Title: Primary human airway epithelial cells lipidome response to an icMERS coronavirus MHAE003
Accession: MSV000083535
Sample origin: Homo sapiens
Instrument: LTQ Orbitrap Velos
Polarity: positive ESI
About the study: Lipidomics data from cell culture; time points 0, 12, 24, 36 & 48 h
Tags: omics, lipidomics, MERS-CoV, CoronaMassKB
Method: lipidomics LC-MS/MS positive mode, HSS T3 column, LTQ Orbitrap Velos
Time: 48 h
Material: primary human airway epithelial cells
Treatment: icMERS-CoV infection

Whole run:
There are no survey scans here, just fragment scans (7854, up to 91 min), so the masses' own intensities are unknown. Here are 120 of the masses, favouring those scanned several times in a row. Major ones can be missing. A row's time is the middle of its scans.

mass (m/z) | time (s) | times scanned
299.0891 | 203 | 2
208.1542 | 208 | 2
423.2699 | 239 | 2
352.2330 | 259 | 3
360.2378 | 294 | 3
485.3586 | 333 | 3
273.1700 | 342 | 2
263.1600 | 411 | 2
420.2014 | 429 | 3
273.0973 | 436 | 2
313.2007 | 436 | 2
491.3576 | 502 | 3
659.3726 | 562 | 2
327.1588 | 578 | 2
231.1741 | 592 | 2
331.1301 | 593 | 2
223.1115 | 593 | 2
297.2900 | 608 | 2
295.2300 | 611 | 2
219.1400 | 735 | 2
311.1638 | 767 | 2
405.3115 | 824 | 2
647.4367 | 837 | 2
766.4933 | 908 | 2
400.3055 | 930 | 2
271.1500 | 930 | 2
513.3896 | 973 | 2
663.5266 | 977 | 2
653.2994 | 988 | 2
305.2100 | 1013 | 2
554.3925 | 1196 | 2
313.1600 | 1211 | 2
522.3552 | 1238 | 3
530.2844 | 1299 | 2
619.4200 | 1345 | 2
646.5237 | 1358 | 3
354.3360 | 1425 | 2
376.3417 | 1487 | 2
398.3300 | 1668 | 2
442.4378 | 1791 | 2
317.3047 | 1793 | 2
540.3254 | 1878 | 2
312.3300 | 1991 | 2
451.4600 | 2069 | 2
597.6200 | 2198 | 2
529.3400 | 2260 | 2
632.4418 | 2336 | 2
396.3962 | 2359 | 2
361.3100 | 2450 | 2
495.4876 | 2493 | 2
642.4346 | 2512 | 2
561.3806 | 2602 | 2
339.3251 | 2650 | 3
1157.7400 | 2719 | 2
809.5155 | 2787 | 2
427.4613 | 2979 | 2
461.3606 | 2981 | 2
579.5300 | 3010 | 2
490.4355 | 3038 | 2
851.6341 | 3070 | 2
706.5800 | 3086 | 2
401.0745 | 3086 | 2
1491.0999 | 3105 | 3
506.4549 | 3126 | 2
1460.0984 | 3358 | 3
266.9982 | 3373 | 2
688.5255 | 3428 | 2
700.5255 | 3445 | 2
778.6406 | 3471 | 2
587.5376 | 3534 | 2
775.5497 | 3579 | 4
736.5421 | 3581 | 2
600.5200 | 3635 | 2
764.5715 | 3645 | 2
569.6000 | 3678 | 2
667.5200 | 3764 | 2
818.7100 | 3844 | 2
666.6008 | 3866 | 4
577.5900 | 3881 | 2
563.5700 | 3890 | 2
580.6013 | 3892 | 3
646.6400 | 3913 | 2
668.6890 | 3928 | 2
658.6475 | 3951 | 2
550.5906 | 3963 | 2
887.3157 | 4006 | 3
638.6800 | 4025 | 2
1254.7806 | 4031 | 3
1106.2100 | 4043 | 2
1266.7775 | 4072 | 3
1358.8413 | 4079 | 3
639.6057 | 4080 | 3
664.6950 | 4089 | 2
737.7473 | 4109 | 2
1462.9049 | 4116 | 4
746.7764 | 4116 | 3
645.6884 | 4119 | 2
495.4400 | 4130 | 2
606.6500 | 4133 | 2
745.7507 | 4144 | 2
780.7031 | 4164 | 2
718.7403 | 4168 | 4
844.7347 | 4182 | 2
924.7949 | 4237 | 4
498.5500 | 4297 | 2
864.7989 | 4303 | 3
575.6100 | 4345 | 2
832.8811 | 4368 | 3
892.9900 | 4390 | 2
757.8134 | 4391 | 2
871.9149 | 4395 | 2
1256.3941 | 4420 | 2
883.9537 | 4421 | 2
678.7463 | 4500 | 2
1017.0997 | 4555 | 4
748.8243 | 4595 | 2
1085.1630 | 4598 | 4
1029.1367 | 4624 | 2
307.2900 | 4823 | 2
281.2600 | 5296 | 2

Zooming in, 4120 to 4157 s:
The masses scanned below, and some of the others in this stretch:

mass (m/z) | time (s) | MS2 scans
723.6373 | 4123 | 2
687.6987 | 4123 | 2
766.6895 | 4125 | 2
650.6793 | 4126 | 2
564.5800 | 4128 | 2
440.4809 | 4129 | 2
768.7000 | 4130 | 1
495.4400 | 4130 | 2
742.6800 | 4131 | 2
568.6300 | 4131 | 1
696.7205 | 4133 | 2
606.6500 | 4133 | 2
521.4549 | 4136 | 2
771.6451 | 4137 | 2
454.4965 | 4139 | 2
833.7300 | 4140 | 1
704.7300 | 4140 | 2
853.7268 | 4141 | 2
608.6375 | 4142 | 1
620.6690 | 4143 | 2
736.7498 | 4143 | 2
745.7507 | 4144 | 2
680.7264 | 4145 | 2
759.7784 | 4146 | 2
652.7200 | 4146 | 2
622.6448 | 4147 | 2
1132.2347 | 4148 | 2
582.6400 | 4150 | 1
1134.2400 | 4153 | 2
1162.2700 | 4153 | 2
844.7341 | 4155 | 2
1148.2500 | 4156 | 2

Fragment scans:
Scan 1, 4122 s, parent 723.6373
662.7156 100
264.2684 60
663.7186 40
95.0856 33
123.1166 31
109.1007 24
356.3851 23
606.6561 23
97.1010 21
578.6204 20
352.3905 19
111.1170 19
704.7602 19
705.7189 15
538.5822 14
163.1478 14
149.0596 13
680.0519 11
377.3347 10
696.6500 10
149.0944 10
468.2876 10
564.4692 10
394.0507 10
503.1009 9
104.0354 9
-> Fragments with one fitting formula: 163.1478 C12H19+, 123.1166 C9H15+, 111.1170 C8H15+, 109.1007 C8H13+, 97.1010 C7H13+, 95.0856 C7H11+. No formula scored well. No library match.

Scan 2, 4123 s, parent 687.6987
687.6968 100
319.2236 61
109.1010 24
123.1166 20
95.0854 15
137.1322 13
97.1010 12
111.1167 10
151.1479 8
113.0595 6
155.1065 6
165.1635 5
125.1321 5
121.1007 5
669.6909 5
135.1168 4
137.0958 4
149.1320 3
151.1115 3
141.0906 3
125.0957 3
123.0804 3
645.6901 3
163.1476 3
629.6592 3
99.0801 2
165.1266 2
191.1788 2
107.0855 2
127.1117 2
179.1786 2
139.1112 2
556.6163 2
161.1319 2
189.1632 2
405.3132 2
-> Fragments with one fitting formula: 165.1635 C12H21+, 151.1479 C11H19+, 149.1320 C11H17+, 137.1322 C10H17+, 135.1168 C10H15+, 125.1321 C9H17+, 123.1166 C9H15+, 121.1007 C9H13+, 111.1167 C8H15+, 109.1010 C8H13+, 97.1010 C7H13+, 95.0854 C7H11+. No formula scored well. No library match.

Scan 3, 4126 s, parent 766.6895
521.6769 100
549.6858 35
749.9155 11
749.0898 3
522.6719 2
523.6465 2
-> Ion formula C47H92NO6+; adduct and structure open. This scan alone may not settle the call.

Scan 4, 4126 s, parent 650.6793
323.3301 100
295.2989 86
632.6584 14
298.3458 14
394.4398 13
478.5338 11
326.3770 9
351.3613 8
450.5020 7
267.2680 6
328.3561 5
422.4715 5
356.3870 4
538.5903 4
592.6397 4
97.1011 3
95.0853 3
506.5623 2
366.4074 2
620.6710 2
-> Ion formula probably C43H88NO2+. Confidence 0.68.
Peaks: 478.5338 = C33H68N+; 450.5020 = C31H64N+; 422.4715 = C29H60N+; 394.4398 = C27H56N+; 356.3870 = C23H50NO+; 351.3613 = C24H47O+; 328.3561 = C21H46NO+; 326.3770 = C22H48N+; 323.3301 = C22H43O+; 298.3458 = C20H44N+; 295.2989 = C20H39O+; 267.2680 = C18H35O+

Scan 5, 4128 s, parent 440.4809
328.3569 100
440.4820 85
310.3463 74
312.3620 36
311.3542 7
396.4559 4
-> Ion formula C29H62NO+; adduct and structure open. Confidence 1.00.
Peaks: 440.4820 = C29H62NO+ (precursor); 328.3569 = C21H46NO+; 312.3620 = C21H46N+; 310.3463 = C21H44N+

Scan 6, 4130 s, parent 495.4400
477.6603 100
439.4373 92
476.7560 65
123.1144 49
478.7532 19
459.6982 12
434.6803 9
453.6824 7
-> Ion formula probably C31H59O4+. This scan alone may not settle the call.

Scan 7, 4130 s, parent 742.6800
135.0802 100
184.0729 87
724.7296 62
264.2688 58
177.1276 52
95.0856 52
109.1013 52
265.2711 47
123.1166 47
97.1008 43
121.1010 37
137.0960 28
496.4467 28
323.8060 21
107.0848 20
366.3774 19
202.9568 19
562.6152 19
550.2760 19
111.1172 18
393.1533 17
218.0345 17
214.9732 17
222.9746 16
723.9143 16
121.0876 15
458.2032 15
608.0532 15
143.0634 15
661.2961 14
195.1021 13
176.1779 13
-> Precursor loses C6H12O6 to 562.6152. Fragments with one fitting formula: 123.1166 C9H15+, 121.1010 C9H13+, 111.1172 C8H15+, 109.1013 C8H13+, 107.0848 C8H11+, 97.1008 C7H13+, 95.0856 C7H11+. No formula scored well. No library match.

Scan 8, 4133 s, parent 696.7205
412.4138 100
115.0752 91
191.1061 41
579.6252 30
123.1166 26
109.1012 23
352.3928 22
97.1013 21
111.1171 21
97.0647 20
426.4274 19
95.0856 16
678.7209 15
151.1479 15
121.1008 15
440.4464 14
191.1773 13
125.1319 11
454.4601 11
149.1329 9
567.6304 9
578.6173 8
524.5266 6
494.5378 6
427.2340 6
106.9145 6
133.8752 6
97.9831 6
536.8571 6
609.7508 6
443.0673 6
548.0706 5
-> Fragments with one fitting formula: 151.1479 C11H19+, 149.1329 C11H17+, 125.1319 C9H17+, 123.1166 C9H15+, 121.1008 C9H13+, 111.1171 C8H15+, 109.1012 C8H13+, 97.1013 C7H13+, 95.0856 C7H11+. Tentative formulas, best first: C45H94NO3+ 0.43. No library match.

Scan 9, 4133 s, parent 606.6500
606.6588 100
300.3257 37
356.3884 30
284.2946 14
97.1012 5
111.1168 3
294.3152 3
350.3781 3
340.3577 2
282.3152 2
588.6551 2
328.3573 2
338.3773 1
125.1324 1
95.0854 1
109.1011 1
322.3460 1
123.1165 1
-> Fragments with one fitting formula: 111.1168 C8H15+, 97.1012 C7H13+. Tentative formulas, best first: C41H84NO+ 0.15. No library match.

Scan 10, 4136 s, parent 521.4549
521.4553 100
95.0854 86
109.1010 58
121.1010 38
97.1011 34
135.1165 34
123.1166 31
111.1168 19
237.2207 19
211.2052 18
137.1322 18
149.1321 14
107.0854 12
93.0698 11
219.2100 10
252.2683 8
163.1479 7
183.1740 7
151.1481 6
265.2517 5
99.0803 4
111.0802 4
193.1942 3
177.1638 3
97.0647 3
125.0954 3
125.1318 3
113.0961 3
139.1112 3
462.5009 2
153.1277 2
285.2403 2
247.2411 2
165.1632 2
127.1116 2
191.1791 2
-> Ion formula C33H61O4+; adduct and structure open. Confidence 1.00. Likely class: Glycerolipids.
Peaks: 521.4553 = C33H61O4+ (precursor); 265.2517 = C18H33O+; 237.2207 = C16H29O+; 219.2100 = C16H27+; 211.2052 = C14H27O+; 183.1740 = C12H23O+; 163.1479 = C12H19+; 151.1481 = C11H19+; 149.1321 = C11H17+; 137.1322 = C10H17+; 135.1165 = C10H15+; 123.1166 = C9H15+; 121.1010 = C9H13+; 111.1168 = C8H15+; 111.0802 = C7H11O+; 109.1010 = C8H13+; 107.0854 = C8H11+; 99.0803 = C6H11O+; 97.1011 = C7H13+; 95.0854 = C7H11+; 93.0698 = C7H9+

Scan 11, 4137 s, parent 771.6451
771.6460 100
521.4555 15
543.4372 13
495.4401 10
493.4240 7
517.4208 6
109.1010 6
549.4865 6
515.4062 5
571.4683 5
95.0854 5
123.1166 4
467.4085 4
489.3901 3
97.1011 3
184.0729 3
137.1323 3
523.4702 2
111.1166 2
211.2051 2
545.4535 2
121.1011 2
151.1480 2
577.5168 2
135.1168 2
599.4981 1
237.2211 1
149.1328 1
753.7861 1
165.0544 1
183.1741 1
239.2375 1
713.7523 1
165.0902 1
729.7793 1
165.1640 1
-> Ion formula probably C47H88NaO6+.
Peaks: 771.6460 = C47H88NaO6+ (precursor); 599.4981 = C37H68NaO4+; 571.4683 = C35H64NaO4+; 543.4372 = C33H60NaO4+; 517.4208 = C31H58NaO4+; 515.4062 = C31H56NaO4+; 239.2375 = C16H31O+; 237.2211 = C16H29O+; 211.2051 = C14H27O+; 183.1741 = C12H23O+; 165.1640 = C12H21+; 165.0902 = C10H13O2+; 165.0544 = C9H9O3+; 151.1480 = C11H19+; 149.1328 = C11H17+; 137.1323 = C10H17+; 135.1168 = C10H15+; 123.1166 = C9H15+; 121.1011 = C9H13+; 111.1166 = C8H15+; 109.1010 = C8H13+; 97.1011 = C7H13+; 95.0854 = C7H11+

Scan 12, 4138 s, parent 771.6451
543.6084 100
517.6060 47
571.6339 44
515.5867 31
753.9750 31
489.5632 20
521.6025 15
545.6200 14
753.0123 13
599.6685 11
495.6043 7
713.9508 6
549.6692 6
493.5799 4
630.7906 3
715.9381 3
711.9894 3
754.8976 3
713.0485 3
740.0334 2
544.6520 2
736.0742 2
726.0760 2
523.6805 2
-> Ion formula C47H88NaO6+; adduct and structure open. This scan alone may not settle the call.

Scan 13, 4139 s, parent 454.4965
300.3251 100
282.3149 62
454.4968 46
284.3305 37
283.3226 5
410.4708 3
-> Ion C30H64NO+, likely [M]+ of C30H64NO; structure open. Confidence 0.78.
Peaks: 454.4968 = C30H64NO+ (precursor); 300.3251 = C19H42NO+; 284.3305 = C19H42N+; 282.3149 = C19H40N+

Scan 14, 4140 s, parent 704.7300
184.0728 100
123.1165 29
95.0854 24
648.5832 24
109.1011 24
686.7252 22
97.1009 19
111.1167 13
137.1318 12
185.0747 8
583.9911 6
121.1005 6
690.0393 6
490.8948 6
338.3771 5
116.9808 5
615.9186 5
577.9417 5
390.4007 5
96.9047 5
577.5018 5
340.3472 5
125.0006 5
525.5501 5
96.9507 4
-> Fragments with one fitting formula: 137.1318 C10H17+, 123.1165 C9H15+, 121.1005 C9H13+, 111.1167 C8H15+, 109.1011 C8H13+, 97.1009 C7H13+, 95.0854 C7H11+. No formula scored well. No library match.

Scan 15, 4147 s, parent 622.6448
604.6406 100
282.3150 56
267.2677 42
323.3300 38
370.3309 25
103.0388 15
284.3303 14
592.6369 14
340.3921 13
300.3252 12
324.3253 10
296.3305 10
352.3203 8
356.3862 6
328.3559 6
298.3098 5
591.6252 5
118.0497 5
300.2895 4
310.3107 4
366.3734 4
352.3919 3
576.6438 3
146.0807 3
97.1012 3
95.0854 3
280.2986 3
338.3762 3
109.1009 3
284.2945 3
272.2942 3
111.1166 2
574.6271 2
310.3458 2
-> Ion C41H84NO2+, likely [M+H]+ of C41H83NO2; structure open. Confidence 0.78.
Peaks: 604.6406 = C41H82NO+ loss of H2O; 592.6369 = C40H82NO+ loss of CH2O; 356.3862 = C23H50NO+; 340.3921 = C23H50N+; 328.3559 = C21H46NO+; 324.3253 = C21H42NO+; 323.3300 = C22H43O+; 300.3252 = C19H42NO+; 300.2895 = C18H38NO2+; 298.3098 = C19H40NO+; 296.3305 = C20H42N+; 284.3303 = C19H42N+; 282.3150 = C19H40N+; 267.2677 = C18H35O+

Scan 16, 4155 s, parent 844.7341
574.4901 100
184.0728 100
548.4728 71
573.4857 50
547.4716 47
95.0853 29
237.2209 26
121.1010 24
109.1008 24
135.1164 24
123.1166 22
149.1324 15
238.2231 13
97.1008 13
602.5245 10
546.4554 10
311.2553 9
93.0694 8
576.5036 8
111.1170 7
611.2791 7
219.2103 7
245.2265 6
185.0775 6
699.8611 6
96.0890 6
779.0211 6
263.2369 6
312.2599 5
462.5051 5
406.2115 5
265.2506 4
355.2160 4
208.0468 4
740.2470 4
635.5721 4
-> Level 3: TG 50:4 | C53H94O6 | [M+NH4]+.
Peaks: 602.5245 = C39H70O4+•; 573.4857 = C37H65O4+; 547.4716 = C35H63O4+; 462.5051 = C32H64N+; 265.2506 = C18H33O+; 263.2369 = C18H31O+; 245.2265 = C18H29+; 237.2209 = C16H29O+; 219.2103 = C16H27+; 149.1324 = C11H17+; 135.1164 = C10H15+; 123.1166 = C9H15+; 121.1010 = C9H13+; 111.1170 = C8H15+; 109.1008 = C8H13+; 97.1008 = C7H13+; 95.0853 = C7H11+; 93.0694 = C7H9+

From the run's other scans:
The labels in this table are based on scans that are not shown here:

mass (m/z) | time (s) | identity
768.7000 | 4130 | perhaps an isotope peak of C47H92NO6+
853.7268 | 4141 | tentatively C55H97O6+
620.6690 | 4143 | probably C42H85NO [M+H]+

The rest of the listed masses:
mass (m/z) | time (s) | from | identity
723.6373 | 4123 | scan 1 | unlabelled
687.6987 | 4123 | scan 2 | unlabelled
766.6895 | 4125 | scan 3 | probably C47H92NO6+
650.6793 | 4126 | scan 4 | tentatively C43H88NO2+
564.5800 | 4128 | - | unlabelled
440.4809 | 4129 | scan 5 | C29H62NO+
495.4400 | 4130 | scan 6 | tentatively C31H59O4+
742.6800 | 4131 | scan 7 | unlabelled
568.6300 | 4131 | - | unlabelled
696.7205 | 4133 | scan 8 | unlabelled
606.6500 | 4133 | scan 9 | unlabelled
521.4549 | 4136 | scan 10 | C33H61O4+
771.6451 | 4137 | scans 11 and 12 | tentatively C47H88NaO6+
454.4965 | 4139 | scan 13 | probably C30H64NO [M]+
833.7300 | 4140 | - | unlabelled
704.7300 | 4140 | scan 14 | unlabelled
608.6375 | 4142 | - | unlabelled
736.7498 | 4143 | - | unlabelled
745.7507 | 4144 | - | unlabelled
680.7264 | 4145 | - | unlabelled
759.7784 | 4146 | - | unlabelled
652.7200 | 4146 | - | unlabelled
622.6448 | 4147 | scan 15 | probably C41H83NO2 [M+H]+
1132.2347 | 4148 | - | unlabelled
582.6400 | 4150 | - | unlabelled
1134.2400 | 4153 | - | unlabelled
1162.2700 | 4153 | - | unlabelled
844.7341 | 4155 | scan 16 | TG 50:4, C53H94O6 [M+NH4]+
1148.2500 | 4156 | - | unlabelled